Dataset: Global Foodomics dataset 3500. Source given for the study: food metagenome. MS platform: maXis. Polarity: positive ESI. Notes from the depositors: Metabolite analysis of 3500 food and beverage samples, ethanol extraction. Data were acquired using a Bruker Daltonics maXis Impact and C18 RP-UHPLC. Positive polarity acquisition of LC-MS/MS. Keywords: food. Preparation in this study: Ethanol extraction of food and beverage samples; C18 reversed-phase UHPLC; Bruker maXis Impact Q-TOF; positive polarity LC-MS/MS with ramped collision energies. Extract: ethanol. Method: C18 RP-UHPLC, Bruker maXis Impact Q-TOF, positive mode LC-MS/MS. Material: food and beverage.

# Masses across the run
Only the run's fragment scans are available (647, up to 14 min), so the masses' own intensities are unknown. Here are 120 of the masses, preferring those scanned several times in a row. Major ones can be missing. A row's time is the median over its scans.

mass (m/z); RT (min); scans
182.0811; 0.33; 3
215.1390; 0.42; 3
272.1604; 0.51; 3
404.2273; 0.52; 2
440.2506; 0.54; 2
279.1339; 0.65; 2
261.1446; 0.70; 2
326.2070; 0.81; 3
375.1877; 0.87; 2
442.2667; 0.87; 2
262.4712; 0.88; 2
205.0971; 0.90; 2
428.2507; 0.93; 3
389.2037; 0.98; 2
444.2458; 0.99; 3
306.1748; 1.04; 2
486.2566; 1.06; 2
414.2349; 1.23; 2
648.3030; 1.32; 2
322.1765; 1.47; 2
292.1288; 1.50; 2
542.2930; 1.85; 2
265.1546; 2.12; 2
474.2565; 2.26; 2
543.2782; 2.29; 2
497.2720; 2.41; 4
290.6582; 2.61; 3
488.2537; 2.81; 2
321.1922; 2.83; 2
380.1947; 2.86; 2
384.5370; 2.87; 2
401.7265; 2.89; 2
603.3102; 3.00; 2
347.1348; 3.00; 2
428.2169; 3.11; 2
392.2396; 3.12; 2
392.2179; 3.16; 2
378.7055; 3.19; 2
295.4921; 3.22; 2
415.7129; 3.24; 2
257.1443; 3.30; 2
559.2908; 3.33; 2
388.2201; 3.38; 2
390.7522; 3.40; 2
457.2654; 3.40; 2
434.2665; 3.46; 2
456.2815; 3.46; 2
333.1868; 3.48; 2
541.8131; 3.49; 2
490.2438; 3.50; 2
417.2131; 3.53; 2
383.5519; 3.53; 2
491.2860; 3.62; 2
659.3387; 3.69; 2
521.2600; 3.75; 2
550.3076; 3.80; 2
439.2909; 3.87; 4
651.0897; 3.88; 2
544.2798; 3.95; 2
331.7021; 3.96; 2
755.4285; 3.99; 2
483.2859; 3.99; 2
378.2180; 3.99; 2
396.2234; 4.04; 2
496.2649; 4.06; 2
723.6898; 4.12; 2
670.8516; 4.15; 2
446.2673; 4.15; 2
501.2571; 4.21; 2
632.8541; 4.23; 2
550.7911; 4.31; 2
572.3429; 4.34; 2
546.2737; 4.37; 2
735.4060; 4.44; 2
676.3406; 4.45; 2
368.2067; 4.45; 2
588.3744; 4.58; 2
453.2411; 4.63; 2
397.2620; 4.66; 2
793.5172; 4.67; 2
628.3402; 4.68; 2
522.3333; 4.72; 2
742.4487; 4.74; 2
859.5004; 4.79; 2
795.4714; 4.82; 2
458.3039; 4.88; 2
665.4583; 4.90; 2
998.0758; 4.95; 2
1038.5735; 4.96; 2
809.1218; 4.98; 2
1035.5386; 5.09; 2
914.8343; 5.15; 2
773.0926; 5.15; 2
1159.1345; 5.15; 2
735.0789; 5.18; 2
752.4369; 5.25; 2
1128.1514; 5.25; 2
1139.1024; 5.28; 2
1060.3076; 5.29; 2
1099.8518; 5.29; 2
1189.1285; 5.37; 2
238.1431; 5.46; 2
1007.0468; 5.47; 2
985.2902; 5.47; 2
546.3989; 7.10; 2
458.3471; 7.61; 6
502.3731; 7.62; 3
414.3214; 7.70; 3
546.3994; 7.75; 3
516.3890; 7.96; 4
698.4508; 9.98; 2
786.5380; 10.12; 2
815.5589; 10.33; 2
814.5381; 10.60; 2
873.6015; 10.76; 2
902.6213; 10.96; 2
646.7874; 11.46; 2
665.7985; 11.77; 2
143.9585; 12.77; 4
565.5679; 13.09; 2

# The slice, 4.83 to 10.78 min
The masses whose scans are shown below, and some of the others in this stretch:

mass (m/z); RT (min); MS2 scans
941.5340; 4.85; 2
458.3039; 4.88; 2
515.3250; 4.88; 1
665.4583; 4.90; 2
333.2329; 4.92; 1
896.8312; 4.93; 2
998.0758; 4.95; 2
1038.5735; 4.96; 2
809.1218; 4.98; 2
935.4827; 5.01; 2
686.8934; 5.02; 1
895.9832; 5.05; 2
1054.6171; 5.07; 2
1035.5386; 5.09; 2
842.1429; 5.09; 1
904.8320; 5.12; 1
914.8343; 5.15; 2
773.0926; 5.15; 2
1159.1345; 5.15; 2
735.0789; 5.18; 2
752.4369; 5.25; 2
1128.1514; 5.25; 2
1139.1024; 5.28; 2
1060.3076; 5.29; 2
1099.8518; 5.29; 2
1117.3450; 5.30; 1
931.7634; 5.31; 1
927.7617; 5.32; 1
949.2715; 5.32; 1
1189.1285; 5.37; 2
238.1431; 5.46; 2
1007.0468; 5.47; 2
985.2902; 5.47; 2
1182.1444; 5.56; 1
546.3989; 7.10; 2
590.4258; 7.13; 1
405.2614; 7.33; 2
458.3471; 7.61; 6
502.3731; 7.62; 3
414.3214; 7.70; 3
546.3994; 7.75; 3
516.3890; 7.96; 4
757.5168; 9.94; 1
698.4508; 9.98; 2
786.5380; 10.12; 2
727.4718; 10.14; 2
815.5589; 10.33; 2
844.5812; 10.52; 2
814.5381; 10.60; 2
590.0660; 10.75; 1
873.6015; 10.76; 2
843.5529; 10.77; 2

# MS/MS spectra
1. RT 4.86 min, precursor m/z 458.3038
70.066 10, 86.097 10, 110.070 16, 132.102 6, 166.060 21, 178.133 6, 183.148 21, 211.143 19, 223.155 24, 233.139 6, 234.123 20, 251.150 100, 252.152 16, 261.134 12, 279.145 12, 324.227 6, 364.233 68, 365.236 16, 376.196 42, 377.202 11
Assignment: By mass alone: 110.070 C5H8N3+, 86.097 C5H12N+. Possible markers: 110.070 (histidine immonium).

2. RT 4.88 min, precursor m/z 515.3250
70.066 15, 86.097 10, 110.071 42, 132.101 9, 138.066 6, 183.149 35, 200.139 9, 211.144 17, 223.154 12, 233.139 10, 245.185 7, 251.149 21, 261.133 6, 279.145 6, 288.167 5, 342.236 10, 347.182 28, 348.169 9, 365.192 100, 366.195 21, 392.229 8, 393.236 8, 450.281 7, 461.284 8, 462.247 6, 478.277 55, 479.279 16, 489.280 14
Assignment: By mass alone: 138.066 C6H8N3O+, 110.071 C5H8N3+, 86.097 C5H12N+. Possible markers: 110.071 (histidine immonium).

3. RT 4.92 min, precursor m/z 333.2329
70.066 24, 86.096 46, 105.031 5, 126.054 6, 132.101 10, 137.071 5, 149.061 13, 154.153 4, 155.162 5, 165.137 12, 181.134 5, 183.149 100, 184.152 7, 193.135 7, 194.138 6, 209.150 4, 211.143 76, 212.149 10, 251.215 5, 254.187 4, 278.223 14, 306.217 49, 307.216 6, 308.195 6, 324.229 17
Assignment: By mass alone: 86.096 C5H12N+, 70.066 C4H8N+. Possible markers: 86.096 (leucine or isoleucine immonium), 70.066 (proline immonium).

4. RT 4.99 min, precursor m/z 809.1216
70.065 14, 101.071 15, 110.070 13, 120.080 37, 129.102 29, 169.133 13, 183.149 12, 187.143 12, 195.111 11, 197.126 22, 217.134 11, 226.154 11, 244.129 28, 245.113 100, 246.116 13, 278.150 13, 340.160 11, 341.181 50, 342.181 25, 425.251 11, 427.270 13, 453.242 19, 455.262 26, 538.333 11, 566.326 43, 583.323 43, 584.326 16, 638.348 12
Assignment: By mass alone: 101.071 C4H9N2O+, 70.065 C4H8N+.

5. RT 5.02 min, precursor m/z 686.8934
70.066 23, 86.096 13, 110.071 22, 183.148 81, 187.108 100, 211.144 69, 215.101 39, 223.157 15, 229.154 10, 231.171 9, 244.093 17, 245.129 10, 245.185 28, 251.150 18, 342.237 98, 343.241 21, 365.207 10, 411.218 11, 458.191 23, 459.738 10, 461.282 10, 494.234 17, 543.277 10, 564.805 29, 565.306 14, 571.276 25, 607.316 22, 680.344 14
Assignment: By mass alone: 110.071 C5H8N3+, 86.096 C5H12N+, 70.066 C4H8N+. Possible markers: 110.071 (histidine immonium), 70.066 (proline immonium).

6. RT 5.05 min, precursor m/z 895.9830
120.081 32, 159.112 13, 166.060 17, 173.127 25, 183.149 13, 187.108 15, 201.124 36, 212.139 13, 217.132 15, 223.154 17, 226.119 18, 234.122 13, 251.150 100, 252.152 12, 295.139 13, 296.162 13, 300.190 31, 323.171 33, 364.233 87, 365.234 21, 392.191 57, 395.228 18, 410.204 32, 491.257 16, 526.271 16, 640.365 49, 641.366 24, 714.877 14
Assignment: By mass alone: 120.081 C8H10N+. Possible markers: 120.081 (phenylalanine immonium).

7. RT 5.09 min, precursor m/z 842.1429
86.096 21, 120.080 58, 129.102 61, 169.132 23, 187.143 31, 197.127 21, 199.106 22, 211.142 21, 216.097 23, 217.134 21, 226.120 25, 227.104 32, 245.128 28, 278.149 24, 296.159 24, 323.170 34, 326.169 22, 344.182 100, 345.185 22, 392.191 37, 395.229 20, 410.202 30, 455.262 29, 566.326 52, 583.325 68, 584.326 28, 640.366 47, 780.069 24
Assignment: By mass alone: 120.080 C8H10N+, 86.096 C5H12N+. Possible markers: 120.080 (phenylalanine immonium), 86.096 (leucine or isoleucine immonium).

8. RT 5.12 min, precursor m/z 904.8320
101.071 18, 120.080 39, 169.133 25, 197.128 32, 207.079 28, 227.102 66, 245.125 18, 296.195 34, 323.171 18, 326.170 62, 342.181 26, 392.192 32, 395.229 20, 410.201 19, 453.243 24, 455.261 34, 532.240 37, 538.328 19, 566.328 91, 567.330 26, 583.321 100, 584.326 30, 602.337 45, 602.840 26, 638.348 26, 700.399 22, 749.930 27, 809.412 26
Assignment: By mass alone: 120.080 C8H10N+, 101.071 C4H9N2O+. Possible markers: 120.080 (phenylalanine immonium).

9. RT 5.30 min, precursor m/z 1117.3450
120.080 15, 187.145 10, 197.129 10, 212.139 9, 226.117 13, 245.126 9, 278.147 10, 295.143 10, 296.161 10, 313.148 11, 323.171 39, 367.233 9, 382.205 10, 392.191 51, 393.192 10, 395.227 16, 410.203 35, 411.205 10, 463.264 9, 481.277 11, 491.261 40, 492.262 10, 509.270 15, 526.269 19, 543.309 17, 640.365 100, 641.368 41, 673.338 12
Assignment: By mass alone: 120.080 C8H10N+. Possible markers: 120.080 (phenylalanine immonium).

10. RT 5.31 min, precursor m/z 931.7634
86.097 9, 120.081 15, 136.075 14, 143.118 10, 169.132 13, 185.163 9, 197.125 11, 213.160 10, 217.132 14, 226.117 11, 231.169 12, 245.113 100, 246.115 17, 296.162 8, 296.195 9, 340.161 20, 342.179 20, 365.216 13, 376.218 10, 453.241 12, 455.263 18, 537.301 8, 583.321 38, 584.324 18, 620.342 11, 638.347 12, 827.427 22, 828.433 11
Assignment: By mass alone: 120.081 C8H10N+, 86.097 C5H12N+.

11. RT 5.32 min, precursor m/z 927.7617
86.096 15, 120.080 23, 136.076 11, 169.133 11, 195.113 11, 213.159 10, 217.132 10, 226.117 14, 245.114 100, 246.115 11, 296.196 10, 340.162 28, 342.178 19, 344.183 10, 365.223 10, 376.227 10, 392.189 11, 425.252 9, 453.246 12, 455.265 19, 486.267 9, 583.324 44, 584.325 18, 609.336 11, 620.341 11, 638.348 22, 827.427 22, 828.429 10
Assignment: By mass alone: 120.080 C8H10N+, 86.096 C5H12N+. Possible markers: 120.080 (phenylalanine immonium), 86.096 (leucine or isoleucine immonium).

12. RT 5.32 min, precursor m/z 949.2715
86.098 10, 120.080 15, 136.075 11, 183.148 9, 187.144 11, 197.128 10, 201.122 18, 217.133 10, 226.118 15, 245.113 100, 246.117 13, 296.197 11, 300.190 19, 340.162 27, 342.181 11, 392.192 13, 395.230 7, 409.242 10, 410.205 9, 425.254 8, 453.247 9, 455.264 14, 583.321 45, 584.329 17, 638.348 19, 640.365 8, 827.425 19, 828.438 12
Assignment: By mass alone: 120.080 C8H10N+.

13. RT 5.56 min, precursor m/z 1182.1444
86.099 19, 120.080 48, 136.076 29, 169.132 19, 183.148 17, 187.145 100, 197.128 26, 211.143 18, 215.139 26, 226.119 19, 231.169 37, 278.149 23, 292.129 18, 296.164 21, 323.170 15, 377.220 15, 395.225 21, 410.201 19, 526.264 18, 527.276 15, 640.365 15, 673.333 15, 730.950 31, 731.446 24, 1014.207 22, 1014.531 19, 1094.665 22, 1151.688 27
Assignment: By mass alone: 136.076 C8H10NO+, 120.080 C8H10N+. Possible markers: 136.076 (tyrosine immonium), 120.080 (phenylalanine immonium).

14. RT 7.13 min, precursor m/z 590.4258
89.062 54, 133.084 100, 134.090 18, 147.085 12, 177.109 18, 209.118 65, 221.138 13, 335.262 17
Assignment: Best ion formula, uncertain: C31H60NO9+. A better scan would help confirm this. Some main peaks are unassigned, so the spectrum may be mixed.

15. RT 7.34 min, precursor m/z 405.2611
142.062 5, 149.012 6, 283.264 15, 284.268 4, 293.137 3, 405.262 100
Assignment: Best ion formula, uncertain: C22H38NaO5+. Another ion of the same compound would help confirm this.
Peak assignments: 405.262 C22H38NaO5+ (precursor); 283.264 C18H35O2+

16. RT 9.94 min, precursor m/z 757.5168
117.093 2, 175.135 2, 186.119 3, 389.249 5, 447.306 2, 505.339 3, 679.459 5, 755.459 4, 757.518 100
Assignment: Best ion formula, uncertain: C43H75NaO7P+. Another ion of the same compound would help confirm this.

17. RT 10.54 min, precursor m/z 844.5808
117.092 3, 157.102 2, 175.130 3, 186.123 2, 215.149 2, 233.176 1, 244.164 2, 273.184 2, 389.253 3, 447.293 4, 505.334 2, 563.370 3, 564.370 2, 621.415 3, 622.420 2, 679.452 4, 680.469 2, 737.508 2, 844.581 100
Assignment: Best ion formula, uncertain: C47H84NNaO8P+. Another ion of the same compound would help confirm this.

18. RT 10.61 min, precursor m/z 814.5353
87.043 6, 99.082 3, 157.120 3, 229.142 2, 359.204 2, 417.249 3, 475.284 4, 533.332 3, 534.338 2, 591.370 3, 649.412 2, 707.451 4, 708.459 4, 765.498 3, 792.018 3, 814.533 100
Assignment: Ion formula C47H77NO8P+; adduct and structure open. A better scan would help confirm this.

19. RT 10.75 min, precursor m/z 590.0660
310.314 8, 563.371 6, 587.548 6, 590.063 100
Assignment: Reads as inorganic or metal-containing ion. A better scan would help confirm this.

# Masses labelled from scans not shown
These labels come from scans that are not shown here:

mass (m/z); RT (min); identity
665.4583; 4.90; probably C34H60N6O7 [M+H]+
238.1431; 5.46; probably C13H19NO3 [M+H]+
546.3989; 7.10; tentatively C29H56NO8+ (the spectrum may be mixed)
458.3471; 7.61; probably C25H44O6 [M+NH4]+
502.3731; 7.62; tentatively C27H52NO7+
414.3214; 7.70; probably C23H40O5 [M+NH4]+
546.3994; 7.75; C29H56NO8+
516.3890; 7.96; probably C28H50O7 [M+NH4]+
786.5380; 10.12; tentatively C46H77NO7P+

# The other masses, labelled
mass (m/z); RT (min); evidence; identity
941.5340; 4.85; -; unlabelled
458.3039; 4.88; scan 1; unlabelled
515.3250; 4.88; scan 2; unlabelled
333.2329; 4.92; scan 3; unlabelled
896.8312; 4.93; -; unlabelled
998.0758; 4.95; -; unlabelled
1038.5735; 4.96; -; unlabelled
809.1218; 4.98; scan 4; unlabelled
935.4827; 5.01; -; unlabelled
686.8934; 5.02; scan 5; unlabelled
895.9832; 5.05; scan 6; unlabelled
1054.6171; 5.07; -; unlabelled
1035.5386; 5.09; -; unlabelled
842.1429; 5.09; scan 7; unlabelled
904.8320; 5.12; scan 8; unlabelled
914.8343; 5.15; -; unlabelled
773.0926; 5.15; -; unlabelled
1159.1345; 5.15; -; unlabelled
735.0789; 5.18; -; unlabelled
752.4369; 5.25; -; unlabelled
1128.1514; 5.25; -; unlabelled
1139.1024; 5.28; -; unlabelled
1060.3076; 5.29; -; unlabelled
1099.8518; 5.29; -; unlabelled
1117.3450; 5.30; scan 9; unlabelled
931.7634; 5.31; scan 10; unlabelled
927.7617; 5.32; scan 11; unlabelled
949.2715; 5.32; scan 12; unlabelled
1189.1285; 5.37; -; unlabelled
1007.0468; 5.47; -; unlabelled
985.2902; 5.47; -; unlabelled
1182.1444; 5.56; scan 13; unlabelled
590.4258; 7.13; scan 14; tentatively C31H60NO9+ (the spectrum may be mixed)
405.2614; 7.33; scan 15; tentatively C22H38NaO5+
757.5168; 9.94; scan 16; tentatively C43H75NaO7P+
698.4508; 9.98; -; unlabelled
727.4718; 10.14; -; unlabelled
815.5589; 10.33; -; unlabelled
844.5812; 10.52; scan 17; tentatively C47H84NNaO8P+
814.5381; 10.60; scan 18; probably C47H77NO8P+
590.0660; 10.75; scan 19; probably an inorganic or metal-containing ion
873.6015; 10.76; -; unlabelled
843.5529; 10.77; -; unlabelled